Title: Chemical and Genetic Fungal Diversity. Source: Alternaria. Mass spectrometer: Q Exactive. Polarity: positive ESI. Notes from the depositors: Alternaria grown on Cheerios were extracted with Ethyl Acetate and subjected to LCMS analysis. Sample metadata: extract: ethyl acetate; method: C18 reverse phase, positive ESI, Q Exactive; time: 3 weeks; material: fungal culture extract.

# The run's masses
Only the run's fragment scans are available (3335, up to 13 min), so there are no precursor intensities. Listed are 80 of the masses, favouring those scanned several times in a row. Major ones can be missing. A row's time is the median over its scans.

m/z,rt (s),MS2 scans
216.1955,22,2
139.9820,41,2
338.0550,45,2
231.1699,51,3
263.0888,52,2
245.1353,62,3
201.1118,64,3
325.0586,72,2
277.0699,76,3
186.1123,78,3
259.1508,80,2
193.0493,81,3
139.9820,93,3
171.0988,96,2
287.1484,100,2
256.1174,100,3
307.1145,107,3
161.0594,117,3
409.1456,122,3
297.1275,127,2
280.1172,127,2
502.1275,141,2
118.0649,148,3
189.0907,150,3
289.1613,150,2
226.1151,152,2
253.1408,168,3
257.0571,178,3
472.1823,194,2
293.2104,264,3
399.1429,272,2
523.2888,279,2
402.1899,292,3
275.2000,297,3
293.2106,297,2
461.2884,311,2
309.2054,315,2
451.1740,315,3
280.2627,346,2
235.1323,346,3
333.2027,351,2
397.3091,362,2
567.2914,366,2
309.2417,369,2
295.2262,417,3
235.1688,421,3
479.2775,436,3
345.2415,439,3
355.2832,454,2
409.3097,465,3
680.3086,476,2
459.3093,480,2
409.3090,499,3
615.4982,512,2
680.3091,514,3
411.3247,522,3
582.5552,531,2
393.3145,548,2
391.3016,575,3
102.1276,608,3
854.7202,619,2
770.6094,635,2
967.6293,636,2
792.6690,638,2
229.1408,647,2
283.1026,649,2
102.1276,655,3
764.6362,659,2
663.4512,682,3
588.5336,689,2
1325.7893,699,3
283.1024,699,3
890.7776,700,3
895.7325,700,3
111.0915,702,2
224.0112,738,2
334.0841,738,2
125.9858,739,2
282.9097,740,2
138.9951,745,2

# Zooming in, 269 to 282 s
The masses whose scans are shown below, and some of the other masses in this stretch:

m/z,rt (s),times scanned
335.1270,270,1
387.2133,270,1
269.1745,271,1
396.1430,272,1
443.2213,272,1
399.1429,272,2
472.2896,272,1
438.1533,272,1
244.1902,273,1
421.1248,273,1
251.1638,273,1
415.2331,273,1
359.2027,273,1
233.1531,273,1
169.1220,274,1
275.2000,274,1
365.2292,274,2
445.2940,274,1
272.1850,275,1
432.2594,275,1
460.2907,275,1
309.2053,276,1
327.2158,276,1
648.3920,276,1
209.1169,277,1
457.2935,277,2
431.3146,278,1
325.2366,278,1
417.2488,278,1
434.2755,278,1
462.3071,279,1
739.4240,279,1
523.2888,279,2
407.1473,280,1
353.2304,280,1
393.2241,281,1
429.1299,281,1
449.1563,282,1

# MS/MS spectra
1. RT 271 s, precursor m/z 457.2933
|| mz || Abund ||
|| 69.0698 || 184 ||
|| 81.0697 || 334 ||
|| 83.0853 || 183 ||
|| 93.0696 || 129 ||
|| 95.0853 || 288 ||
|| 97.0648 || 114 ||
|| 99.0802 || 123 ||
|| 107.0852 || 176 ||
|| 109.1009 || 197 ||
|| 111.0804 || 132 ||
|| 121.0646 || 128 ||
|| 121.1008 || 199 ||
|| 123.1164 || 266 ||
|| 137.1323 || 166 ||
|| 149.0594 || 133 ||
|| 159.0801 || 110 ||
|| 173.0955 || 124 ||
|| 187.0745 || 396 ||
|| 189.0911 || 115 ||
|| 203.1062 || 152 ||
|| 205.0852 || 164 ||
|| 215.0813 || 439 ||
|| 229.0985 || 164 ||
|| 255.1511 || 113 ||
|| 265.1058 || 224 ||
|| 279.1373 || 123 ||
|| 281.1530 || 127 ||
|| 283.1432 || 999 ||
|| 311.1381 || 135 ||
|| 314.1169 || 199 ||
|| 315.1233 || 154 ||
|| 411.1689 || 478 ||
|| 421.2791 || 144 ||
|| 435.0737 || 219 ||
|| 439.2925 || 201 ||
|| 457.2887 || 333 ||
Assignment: C28H41O5+; most likely C28H40O5 as [M+H]+. No structure assigned. Likely class: Steroids and steroid derivatives. A better scan would help confirm this.
Fragment ions:
- m/z 69.0698 C5H9+
- m/z 81.0697 C6H9+
- m/z 83.0853 C6H11+
- m/z 93.0696 C7H9+
- m/z 95.0853 C7H11+
- m/z 97.0648 C6H9O+
- m/z 99.0802 C6H11O+
- m/z 107.0852 C8H11+
- m/z 109.1009 C8H13+
- m/z 111.0804 C7H11O+
- m/z 121.0646 C8H9O+
- m/z 121.1008 C9H13+
- m/z 123.1164 C9H15+
- m/z 137.1323 C10H17+
- m/z 149.0594 C9H9O2+
- m/z 159.0801 C11H11O+
- m/z 173.0955 C12H13O+
- m/z 187.0745 C12H11O2+
- m/z 189.0911 C12H13O2+
- m/z 203.1062 C13H15O2+
- m/z 205.0852 C12H13O3+
- m/z 265.1058 C14H17O5+
- m/z 281.1530 C19H21O2+
- m/z 457.2887 precursor
Ranked candidates for C28H40O5 [M+H]+:
- 20% CC(C=CC(C)C(C)(O)CO)C1CC(O)C2=C3C=CC4=CC(=O)CCC4(C)C3CC(O)C21C
- 80% other

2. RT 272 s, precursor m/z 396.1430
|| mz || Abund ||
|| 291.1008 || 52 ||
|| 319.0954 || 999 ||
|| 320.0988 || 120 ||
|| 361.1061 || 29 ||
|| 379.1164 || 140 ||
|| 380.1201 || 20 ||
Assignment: C22H22NO6+; most likely C22H18O6 as [M+NH4]+. No structure assigned.
Fragment ions:
- m/z 291.1008 C19H15O3+
- m/z 319.0954 C20H15O4+ (C2H7NO2 lost)
- m/z 379.1164 C22H19O6+ (NH3 lost)

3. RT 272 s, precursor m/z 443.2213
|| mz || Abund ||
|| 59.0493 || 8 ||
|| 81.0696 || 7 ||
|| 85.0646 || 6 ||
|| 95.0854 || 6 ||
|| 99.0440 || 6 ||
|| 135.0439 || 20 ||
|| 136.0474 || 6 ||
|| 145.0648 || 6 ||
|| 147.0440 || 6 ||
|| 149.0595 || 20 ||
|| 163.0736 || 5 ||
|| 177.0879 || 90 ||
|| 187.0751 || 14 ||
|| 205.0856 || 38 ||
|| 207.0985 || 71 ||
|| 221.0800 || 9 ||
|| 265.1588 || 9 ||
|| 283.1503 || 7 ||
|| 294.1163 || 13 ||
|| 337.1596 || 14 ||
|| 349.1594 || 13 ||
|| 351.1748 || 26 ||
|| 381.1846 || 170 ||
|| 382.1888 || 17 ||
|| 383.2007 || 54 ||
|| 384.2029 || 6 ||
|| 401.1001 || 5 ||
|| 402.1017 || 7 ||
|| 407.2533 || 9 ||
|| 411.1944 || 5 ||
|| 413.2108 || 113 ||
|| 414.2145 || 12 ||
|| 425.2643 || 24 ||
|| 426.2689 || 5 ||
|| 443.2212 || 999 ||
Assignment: Tentatively COCOCN(COC)c1nc(N(COC)COC)nc(N(COC)COC)n1 or a related isomer (C16H32N6O7, [M+Na]+).
Fragment ions:
- m/z 59.0493 C3H7O+
- m/z 81.0696 C6H9+
- m/z 135.0439 C8H7O2+
- m/z 149.0595 C9H9O2+
- m/z 187.0751 C12H11O2+
- m/z 205.0856 C12H13O3+
- m/z 294.1163 C10H17N5NaO4+
- m/z 337.1596 C12H22N6NaO4+
- m/z 351.1748 C13H24N6NaO4+ (C3H8O3 lost)
- m/z 381.1846 C14H26N6NaO5+ (C2H6O2 lost)
- m/z 383.2007 C14H28N6NaO5+ (C2H4O2 lost)
- m/z 413.2108 C15H30N6NaO6+ (CH2O lost)
- m/z 443.2212 precursor
Ranked candidates for C16H32N6O7 [M+Na]+:
- 20% COCOCN(COC)c1nc(N(COC)COC)nc(N(COC)COC)n1
- 4% COCN(COC)c1nc(N(COC)COC)nc(N(COC)COCCO)n1 (in silico)
- 76% other

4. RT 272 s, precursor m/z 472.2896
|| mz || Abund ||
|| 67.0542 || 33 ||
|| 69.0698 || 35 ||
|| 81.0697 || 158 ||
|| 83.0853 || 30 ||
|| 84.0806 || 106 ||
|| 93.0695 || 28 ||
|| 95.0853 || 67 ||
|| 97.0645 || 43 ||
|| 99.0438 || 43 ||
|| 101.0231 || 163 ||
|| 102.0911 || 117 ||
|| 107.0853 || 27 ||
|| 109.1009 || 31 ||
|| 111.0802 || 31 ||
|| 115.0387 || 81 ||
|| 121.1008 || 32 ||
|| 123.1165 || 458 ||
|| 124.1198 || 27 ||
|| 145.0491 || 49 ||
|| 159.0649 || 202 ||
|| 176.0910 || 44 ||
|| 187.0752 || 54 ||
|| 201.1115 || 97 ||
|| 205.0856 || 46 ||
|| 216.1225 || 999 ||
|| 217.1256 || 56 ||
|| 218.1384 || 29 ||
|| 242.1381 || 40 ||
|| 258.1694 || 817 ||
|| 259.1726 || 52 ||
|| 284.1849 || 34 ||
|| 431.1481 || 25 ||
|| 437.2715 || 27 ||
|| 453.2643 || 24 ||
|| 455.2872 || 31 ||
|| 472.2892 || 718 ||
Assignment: Ion formula probably C24H42NO8+. A better scan would help confirm this.
Fragment ions:
- m/z 81.0697 C6H9+
- m/z 84.0806 C5H10N+
- m/z 95.0853 C7H11+
- m/z 97.0645 C6H9O+
- m/z 99.0438 C5H7O2+
- m/z 101.0231 C4H5O3+
- m/z 102.0911 C5H12NO+
- m/z 115.0387 C5H7O3+
- m/z 123.1165 C9H15+
- m/z 145.0491 C6H9O4+
- m/z 159.0649 C7H11O4+
- m/z 176.0910 C7H14NO4+
- m/z 187.0752 C12H11O2+
- m/z 201.1115 C10H17O4+
- m/z 205.0856 C12H13O3+
- m/z 216.1225 C10H18NO4+
- m/z 242.1381 C12H20NO4+
- m/z 258.1694 C13H24NO4+
- m/z 472.2892 precursor

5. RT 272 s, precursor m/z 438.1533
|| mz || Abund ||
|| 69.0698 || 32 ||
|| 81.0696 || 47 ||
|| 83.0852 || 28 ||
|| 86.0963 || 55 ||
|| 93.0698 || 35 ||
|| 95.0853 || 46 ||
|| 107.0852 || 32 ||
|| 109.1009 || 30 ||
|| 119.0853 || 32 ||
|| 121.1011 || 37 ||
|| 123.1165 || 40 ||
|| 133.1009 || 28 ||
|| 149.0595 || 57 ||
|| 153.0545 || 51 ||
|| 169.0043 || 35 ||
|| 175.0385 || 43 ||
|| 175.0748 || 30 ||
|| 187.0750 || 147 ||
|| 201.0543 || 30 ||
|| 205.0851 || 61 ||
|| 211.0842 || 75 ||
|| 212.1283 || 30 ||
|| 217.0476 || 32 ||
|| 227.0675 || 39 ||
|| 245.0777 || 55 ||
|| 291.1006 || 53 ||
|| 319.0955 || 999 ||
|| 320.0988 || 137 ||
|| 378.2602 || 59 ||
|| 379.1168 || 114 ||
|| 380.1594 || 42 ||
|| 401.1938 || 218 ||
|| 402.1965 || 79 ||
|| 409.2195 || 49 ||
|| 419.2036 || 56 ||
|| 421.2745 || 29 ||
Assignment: By mass alone: 153.0545 C8H9O3+, 86.0963 C5H12N+. Tentative formulas, best first: C16H28N3O9S+ 0.28.

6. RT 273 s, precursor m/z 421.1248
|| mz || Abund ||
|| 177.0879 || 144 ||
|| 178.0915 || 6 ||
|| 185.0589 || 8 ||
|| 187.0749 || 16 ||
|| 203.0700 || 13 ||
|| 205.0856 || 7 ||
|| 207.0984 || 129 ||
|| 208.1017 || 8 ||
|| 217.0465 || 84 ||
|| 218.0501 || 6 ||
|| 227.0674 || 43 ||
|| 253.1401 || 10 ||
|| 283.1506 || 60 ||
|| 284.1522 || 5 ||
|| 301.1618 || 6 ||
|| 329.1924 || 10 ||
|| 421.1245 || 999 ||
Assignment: Ion formula probably C22H22NaO7+.
Fragment ions:
- m/z 177.0879 C9H14NaO2+
- m/z 185.0589 C12H9O2+
- m/z 187.0749 C12H11O2+
- m/z 203.0700 C12H11O3+
- m/z 205.0856 C12H13O3+
- m/z 207.0984 C10H16NaO3+
- m/z 217.0465 C10H10NaO4+
- m/z 227.0674 C12H12NaO3+
- m/z 421.1245 precursor

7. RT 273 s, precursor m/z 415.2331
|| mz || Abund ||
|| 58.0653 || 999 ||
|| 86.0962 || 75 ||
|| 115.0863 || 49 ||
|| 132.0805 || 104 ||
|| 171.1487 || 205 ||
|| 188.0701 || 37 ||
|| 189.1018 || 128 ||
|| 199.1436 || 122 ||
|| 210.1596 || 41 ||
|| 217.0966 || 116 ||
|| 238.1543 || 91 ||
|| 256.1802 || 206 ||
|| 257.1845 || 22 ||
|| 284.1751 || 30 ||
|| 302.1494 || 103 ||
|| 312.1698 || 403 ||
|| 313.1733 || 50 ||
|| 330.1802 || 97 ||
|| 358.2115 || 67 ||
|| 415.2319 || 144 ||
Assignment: Level 2: Tentoxin | C22H30N4O4 | [M+H]+ | CC(C)CC1NC(=O)C(C)N(C)C(=O)CNC(=O)C(=Cc2ccccc2)N(C)C1=O A positional isomer or stereoisomer could give the same spectrum. (Organic acids and derivatives / Carboxylic acids and derivatives).
Fragment ions:
- m/z 58.0653 C3H8N+
- m/z 86.0962 C5H12N+
- m/z 115.0863 C5H11N2O+
- m/z 132.0805 C9H10N+
- m/z 171.1487 C9H19N2O+
- m/z 188.0701 C11H10NO2+
- m/z 189.1018 C11H13N2O+
- m/z 199.1436 C10H19N2O2+
- m/z 210.1596 C11H20N3O+
- m/z 217.0966 C12H13N2O2+
- m/z 238.1543 C12H20N3O2+
- m/z 256.1802 C16H22N3+
- m/z 284.1751 C17H22N3O+
- m/z 302.1494 C16H20N3O3+
- m/z 312.1698 C18H22N3O2+
- m/z 330.1802 C18H24N3O3+ (C4H7NO lost)
- m/z 358.2115 C20H28N3O3+ (C2H3NO lost)
- m/z 415.2319 precursor

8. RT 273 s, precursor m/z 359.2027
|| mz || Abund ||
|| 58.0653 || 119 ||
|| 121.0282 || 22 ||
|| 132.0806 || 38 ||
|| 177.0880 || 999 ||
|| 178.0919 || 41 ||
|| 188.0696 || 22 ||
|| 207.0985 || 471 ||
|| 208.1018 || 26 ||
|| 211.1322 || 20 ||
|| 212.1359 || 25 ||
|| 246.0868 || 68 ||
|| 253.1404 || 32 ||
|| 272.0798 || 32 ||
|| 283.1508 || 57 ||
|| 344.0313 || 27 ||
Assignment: Composition C14H27N6O5+; not identified further. Likely class: Organonitrogen compounds.
Fragment ions:
- m/z 58.0653 C3H8N+
- m/z 177.0880 C7H9N6+
- m/z 283.1508 C11H19N6O3+ (C3H8O2 lost)

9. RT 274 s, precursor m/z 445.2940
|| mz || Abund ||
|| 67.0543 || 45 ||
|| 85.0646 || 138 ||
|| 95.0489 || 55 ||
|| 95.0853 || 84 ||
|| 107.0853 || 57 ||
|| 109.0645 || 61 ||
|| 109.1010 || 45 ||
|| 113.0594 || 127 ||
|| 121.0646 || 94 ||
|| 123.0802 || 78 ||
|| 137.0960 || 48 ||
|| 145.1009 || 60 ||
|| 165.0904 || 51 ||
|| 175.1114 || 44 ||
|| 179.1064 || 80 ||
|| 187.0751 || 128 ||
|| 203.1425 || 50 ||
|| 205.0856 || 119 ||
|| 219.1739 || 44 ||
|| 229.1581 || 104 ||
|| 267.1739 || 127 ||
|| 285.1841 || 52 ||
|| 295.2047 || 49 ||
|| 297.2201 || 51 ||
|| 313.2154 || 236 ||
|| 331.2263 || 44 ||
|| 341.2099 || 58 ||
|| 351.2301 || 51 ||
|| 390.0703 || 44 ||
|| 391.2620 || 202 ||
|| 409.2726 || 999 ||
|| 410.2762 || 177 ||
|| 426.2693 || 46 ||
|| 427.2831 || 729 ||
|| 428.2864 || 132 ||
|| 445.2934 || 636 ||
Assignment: Composition C27H41O5+; not identified further.
Fragment ions:
- m/z 67.0543 C5H7+
- m/z 85.0646 C5H9O+
- m/z 95.0489 C6H7O+
- m/z 95.0853 C7H11+
- m/z 107.0853 C8H11+
- m/z 109.0645 C7H9O+
- m/z 109.1010 C8H13+
- m/z 113.0594 C6H9O2+
- m/z 121.0646 C8H9O+
- m/z 123.0802 C8H11O+
- m/z 137.0960 C9H13O+
- m/z 145.1009 C11H13+
- m/z 165.0904 C10H13O2+
- m/z 175.1114 C12H15O+
- m/z 179.1064 C11H15O2+
- m/z 187.0751 C12H11O2+
- m/z 203.1425 C14H19O+
- m/z 205.0856 C12H13O3+
- m/z 219.1739 C15H23O+
- m/z 229.1581 C16H21O+
- m/z 267.1739 C19H23O+
- m/z 285.1841 C19H25O2+
- m/z 295.2047 C21H27O+
- m/z 297.2201 C21H29O+
- m/z 313.2154 C21H29O2+
- m/z 331.2263 C21H31O3+
- m/z 341.2099 C22H29O3+
- m/z 351.2301 C24H31O2+
- m/z 391.2620 C27H35O2+ (3 H2O lost)
- m/z 409.2726 C27H37O3+ (2 H2O lost)
- m/z 427.2831 C27H39O4+ (H2O lost)
- m/z 445.2934 precursor

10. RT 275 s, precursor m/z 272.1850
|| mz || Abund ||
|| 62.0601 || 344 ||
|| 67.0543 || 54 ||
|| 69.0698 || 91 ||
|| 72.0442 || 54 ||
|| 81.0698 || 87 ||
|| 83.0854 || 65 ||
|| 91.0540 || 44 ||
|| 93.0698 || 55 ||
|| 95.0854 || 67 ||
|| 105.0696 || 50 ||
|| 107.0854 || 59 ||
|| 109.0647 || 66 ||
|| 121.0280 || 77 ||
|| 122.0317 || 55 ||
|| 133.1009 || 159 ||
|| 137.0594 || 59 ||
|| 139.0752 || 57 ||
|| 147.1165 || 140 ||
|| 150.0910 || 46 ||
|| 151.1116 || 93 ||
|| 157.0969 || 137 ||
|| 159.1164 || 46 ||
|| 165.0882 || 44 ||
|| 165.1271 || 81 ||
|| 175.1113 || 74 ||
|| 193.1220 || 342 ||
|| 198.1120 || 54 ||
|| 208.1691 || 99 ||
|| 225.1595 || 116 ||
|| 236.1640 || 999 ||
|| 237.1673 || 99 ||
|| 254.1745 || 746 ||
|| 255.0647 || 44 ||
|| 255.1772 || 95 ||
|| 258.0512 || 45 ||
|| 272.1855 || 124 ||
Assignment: A weak lead: NAE 12:2;O2, C14H25NO4, [M+H]+.
Fragment ions:
- m/z 62.0601 C2H8NO+
- m/z 67.0543 C5H7+
- m/z 69.0698 C5H9+
- m/z 72.0442 C3H6NO+
- m/z 81.0698 C6H9+
- m/z 83.0854 C6H11+
- m/z 91.0540 C7H7+
- m/z 93.0698 C7H9+
- m/z 95.0854 C7H11+
- m/z 105.0696 C8H9+
- m/z 107.0854 C8H11+
- m/z 109.0647 C7H9O+
- m/z 121.0280 C7H5O2+
- m/z 133.1009 C10H13+
- m/z 137.0594 C8H9O2+
- m/z 139.0752 C8H11O2+
- m/z 147.1165 C11H15+
- m/z 151.1116 C10H15O+
- m/z 159.1164 C12H15+
- m/z 165.1271 C11H17O+
- m/z 175.1113 C12H15O+
- m/z 193.1220 C12H17O2+
- m/z 198.1120 C10H16NO3+ (C4H10O lost)
- m/z 208.1691 C13H22NO+ (CH2O2 + H2O lost)
- m/z 236.1640 C14H22NO2+ (2 H2O lost)
- m/z 254.1745 C14H24NO3+ (H2O lost)
- m/z 272.1855 precursor

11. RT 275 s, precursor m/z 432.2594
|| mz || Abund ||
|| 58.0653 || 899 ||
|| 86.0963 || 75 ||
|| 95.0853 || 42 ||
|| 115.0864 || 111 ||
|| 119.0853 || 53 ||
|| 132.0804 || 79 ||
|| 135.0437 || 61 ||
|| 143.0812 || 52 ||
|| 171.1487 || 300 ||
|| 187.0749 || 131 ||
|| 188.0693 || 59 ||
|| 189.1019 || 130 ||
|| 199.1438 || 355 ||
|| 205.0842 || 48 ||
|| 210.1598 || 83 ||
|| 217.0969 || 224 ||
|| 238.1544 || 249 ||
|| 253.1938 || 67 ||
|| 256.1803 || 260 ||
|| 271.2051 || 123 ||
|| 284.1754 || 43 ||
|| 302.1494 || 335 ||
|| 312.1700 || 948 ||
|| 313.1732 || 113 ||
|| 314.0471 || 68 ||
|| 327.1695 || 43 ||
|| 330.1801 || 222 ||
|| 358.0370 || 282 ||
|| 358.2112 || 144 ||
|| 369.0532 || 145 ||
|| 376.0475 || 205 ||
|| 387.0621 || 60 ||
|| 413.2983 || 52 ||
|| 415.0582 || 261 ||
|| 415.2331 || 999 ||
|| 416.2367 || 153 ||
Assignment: Appears at about the same time as scan 7, and the two masses fit one molecule, C22H30N4O4, as [M+H]+ there and [M+NH4]+ here. Tentatively Tentoxin, CC(C)CC1NC(=O)C(C)N(C)C(=O)CNC(=O)C(=Cc2ccccc2)N(C)C1=O or a related isomer (C22H30N4O4, [M+NH4]+). Likely class: Carboxylic acids and derivatives.
Fragment ions:
- m/z 58.0653 C3H8N+
- m/z 86.0963 C5H12N+
- m/z 95.0853 C7H11+
- m/z 115.0864 C5H11N2O+
- m/z 119.0853 C9H11+
- m/z 132.0804 C9H10N+
- m/z 135.0437 C8H7O2+
- m/z 143.0812 C6H11N2O2+
- m/z 171.1487 C9H19N2O+
- m/z 187.0749 C12H11O2+
- m/z 188.0693 C11H10NO2+
- m/z 189.1019 C11H13N2O+
- m/z 199.1438 C10H19N2O2+
- m/z 210.1598 C11H20N3O+
- m/z 217.0969 C12H13N2O2+
- m/z 238.1544 C12H20N3O2+
- m/z 253.1938 C19H25+
- m/z 256.1803 C16H22N3+
- m/z 271.2051 C19H27O+
- m/z 284.1754 C17H22N3O+
- m/z 302.1494 C16H20N3O3+
- m/z 312.1700 C18H22N3O2+
- m/z 327.1695 C19H23N2O3+
- m/z 330.1801 C18H24N3O3+
- m/z 358.2112 C20H28N3O3+ (C2H6N2O lost)
- m/z 415.2331 C22H31N4O4+ (NH3 lost)

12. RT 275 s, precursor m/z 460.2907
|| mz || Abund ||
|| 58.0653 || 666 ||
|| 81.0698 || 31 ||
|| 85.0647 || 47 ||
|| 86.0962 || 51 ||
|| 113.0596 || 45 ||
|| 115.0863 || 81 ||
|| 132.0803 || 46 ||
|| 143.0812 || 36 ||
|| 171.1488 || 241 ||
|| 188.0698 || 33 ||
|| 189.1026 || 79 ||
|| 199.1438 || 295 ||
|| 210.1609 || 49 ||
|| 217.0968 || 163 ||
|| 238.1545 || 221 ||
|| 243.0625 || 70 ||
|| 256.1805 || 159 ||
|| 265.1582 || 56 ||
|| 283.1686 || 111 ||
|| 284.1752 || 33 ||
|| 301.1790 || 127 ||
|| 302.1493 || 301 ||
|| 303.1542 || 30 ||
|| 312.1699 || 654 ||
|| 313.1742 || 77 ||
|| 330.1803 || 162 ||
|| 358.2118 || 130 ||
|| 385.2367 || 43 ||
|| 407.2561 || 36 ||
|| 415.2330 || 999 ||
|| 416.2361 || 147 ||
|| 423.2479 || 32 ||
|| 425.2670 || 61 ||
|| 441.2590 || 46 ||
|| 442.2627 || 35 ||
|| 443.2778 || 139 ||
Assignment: Mass differences fit C2H7N to 415.2330. By mass alone: 171.1488 C9H19N2O+, 115.0863 C5H11N2O+, 86.0962 C5H12N+, 58.0653 C3H8N+. Tentative formulas, best first: C24H38N5O4+ 0.24.

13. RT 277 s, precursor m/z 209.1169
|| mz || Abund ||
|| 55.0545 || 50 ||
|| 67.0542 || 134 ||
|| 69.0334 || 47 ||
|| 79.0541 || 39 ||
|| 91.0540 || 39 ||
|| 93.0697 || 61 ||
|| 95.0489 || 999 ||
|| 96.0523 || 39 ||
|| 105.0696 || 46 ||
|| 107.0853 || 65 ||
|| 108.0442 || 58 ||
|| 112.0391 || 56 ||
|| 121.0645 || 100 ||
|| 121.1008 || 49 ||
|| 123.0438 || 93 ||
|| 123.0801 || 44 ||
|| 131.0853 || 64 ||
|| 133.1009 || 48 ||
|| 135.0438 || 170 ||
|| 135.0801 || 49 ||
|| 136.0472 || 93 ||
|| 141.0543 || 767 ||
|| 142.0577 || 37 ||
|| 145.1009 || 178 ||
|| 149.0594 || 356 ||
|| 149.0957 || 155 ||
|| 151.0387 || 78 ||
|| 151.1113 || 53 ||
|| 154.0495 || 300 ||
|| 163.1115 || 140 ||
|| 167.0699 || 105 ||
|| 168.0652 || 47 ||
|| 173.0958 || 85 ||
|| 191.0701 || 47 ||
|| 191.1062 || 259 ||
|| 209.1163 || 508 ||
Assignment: Composition C12H17O3+; not identified further.
Fragment ions:
- m/z 55.0545 C4H7+
- m/z 67.0542 C5H7+
- m/z 69.0334 C4H5O+
- m/z 93.0697 C7H9+
- m/z 95.0489 C6H7O+
- m/z 105.0696 C8H9+
- m/z 107.0853 C8H11+
- m/z 121.0645 C8H9O+ (C4H8O2 lost)
- m/z 121.1008 C9H13+ (C3H4O3 lost)
- m/z 123.0438 C7H7O2+ (C5H10O lost)
- m/z 123.0801 C8H11O+ (C4H6O2 lost)
- m/z 131.0853 C10H11+ (C2H6O3 lost)
- m/z 133.1009 C10H13+ (C2H4O3 lost)
- m/z 135.0438 C8H7O2+ (C4H10O lost)
- m/z 135.0801 C9H11O+ (C3H6O2 lost)
- m/z 141.0543 C7H9O3+ (C5H8 lost)
- m/z 145.1009 C11H13+ (CH2O2 + H2O lost)
- m/z 149.0594 C9H9O2+ (C3H8O lost)
- m/z 149.0957 C10H13O+ (C2H4O2 lost)
- m/z 151.0387 C8H7O3+ (C4H10 lost)
- m/z 151.1113 C10H15O+ (C2H2O2 lost)
- m/z 163.1115 C11H15O+ (CH2O2 lost)
- m/z 167.0699 C9H11O3+ (C3H6 lost)
- m/z 173.0958 C12H13O+ (2 H2O lost)
- m/z 191.1062 C12H15O2+ (H2O lost)
- m/z 209.1163 precursor

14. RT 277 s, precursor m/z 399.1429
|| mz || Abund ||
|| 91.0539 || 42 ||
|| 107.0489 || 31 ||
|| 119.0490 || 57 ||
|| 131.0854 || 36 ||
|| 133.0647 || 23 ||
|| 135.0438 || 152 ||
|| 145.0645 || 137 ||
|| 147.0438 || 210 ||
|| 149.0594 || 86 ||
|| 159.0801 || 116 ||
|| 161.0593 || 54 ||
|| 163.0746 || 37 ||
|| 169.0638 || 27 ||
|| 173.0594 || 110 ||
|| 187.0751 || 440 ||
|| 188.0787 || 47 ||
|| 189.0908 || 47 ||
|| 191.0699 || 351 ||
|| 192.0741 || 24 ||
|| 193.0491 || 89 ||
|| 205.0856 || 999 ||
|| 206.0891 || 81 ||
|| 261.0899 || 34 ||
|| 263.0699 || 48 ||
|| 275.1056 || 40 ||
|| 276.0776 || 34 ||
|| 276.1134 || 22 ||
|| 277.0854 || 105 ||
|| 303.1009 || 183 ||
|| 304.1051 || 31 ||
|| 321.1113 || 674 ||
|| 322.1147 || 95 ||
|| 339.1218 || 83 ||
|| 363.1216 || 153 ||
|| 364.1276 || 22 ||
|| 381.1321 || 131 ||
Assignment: C22H23O7+; most likely C22H22O7 as [M+H]+. No structure assigned.
Fragment ions:
- m/z 91.0539 C7H7+
- m/z 119.0490 C8H7O+
- m/z 135.0438 C8H7O2+
- m/z 145.0645 C10H9O+
- m/z 147.0438 C9H7O2+
- m/z 149.0594 C9H9O2+
- m/z 159.0801 C11H11O+
- m/z 161.0593 C10H9O2+
- m/z 173.0594 C11H9O2+
- m/z 187.0751 C12H11O2+
- m/z 189.0908 C12H13O2+
- m/z 191.0699 C11H11O3+
- m/z 193.0491 C10H9O4+
- m/z 205.0856 C12H13O3+
- m/z 263.0699 C17H11O3+
- m/z 275.1056 C19H15O2+
- m/z 277.0854 C18H13O3+
- m/z 303.1009 C20H15O3+
- m/z 321.1113 C20H17O4+ (C2H6O3 lost)
- m/z 339.1218 C20H19O5+ (C2H4O2 lost)
- m/z 363.1216 C22H19O5+ (2 H2O lost)
- m/z 381.1321 C22H21O6+ (H2O lost)

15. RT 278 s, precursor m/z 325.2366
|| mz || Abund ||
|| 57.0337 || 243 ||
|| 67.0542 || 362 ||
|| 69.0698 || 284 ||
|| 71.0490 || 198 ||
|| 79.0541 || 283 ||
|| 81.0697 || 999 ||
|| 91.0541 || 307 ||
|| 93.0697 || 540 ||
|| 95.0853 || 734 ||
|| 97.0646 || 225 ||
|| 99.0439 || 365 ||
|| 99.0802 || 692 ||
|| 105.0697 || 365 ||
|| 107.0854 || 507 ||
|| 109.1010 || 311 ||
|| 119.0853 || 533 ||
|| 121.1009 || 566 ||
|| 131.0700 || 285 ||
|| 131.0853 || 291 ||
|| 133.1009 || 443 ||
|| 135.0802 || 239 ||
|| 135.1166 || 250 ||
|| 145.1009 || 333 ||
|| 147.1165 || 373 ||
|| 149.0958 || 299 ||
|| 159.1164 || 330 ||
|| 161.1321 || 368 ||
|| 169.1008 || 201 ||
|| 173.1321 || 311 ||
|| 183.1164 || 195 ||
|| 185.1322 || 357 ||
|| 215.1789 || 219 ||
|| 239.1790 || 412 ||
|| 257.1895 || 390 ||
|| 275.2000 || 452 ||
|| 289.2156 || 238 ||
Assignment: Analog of Dihydrotestosterone (CC12CCC3C(CCC4CC(=O)CCC43C)C1CCC2O); mass difference +34.0055, +H2O2. Likely C19H32O4, observed as [M+H]+. Treat the relationship as a lead only.
Fragment ions:
- m/z 67.0542 C5H7+
- m/z 69.0698 C5H9+
- m/z 71.0490 C4H7O+
- m/z 79.0541 C6H7+
- m/z 81.0697 C6H9+
- m/z 91.0541 C7H7+
- m/z 93.0697 C7H9+
- m/z 95.0853 C7H11+
- m/z 97.0646 C6H9O+
- m/z 99.0802 C6H11O+
- m/z 105.0697 C8H9+
- m/z 107.0854 C8H11+
- m/z 109.1010 C8H13+
- m/z 119.0853 C9H11+
- m/z 121.1009 C9H13+
- m/z 131.0700 C6H11O3+
- m/z 131.0853 C10H11+
- m/z 133.1009 C10H13+
- m/z 135.1166 C10H15+
- m/z 145.1009 C11H13+
- m/z 147.1165 C11H15+
- m/z 159.1164 C12H15+
- m/z 161.1321 C12H17+
- m/z 173.1321 C13H17+
- m/z 215.1789 C16H23+
- m/z 289.2156 C19H29O2+ (2 H2O lost)

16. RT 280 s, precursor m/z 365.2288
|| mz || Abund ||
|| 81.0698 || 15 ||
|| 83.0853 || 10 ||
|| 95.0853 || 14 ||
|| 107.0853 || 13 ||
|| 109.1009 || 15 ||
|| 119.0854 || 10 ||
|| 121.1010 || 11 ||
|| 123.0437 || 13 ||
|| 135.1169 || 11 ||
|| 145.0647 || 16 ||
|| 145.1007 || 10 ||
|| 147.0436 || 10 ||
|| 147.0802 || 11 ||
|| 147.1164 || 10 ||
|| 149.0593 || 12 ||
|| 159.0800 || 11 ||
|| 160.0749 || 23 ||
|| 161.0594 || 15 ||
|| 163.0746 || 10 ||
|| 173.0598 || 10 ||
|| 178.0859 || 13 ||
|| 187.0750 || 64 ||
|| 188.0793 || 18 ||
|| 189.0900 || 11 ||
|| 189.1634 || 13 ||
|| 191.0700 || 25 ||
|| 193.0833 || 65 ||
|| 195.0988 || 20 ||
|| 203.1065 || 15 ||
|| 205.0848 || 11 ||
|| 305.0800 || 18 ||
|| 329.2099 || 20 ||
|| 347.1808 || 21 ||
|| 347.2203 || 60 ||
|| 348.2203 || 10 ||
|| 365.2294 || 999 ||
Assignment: C19H34NaO5+; most likely C19H34O5 as [M+Na]+. No structure assigned.
Fragment ions:
- m/z 81.0698 C6H9+
- m/z 83.0853 C6H11+
- m/z 95.0853 C7H11+
- m/z 107.0853 C8H11+
- m/z 109.1009 C8H13+
- m/z 119.0854 C9H11+
- m/z 121.1010 C9H13+
- m/z 123.0437 C7H7O2+
- m/z 135.1169 C10H15+
- m/z 145.0647 C10H9O+
- m/z 145.1007 C11H13+
- m/z 147.0436 C9H7O2+
- m/z 147.0802 C10H11O+
- m/z 147.1164 C11H15+
- m/z 149.0593 C9H9O2+
- m/z 159.0800 C11H11O+
- m/z 161.0594 C10H9O2+
- m/z 163.0746 C10H11O2+
- m/z 189.0900 C12H13O2+
- m/z 189.1634 C14H21+
- m/z 193.0833 C9H14NaO3+
- m/z 195.0988 C9H16NaO3+
- m/z 365.2294 precursor

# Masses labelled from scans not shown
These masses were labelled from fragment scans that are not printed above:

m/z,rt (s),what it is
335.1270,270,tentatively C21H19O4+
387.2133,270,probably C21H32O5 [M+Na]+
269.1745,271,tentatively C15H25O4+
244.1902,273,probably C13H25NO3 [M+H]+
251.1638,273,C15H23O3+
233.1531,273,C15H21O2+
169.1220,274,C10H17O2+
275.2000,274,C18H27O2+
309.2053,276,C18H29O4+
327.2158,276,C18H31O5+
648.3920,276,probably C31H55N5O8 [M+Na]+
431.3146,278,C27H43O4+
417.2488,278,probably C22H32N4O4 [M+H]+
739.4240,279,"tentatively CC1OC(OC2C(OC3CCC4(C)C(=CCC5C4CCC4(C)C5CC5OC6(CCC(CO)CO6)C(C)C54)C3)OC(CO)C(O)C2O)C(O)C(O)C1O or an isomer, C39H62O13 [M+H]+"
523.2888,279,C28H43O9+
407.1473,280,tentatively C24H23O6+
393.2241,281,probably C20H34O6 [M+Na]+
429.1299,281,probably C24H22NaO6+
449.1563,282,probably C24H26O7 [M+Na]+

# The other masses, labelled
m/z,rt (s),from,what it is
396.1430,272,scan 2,probably C22H18O6 [M+NH4]+
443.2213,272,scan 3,"tentatively COCOCN(COC)c1nc(N(COC)COC)nc(N(COC)COC)n1 or an isomer, C16H32N6O7 [M+Na]+, usually a lab contaminant"
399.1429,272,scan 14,probably C22H22O7 [M+H]+
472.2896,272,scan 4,tentatively C24H42NO8+
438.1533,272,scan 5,unlabelled
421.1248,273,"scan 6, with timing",probably [M+Na]+ of the molecule that gives 399.1429 (C22H22O7)
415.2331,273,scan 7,"putatively Tentoxin or an isomer, C22H30N4O4 [M+H]+"
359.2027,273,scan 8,C14H27N6O5+
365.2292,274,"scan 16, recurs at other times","probably C19H34O5 [M+Na]+ (perhaps background, or a peak's tail)"
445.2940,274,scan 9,C27H41O5+
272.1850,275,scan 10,"tentatively NAE 12:2;O2, C14H25NO4 [M+H]+"
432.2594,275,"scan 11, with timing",probably [M+NH4]+ of the molecule that gives 415.2331 (putatively Tentoxin or an isomer)
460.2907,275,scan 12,unlabelled
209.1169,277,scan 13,C12H17O3+
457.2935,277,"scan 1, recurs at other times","probably C28H40O5 [M+H]+ (perhaps background, or a peak's tail)"
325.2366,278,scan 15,probably C19H32O4 [M+H]+
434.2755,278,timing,probably [M+NH4]+ of the molecule that gives 417.2488 (C22H32N4O4)
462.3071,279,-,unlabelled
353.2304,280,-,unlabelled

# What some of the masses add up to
- At 272 s, 2 masses probably come from one molecule, C22H22O7: 399.1429 [M+H]+ and 421.1248 [M+Na]+.
- At 273 s, 2 masses probably come from one molecule, putatively Tentoxin or an isomer (C22H30N4O4): 415.2331 [M+H]+ and 432.2594 [M+NH4]+.
- At 278 s, 2 masses probably come from one molecule, C22H32N4O4: 417.2488 [M+H]+ and 434.2755 [M+NH4]+.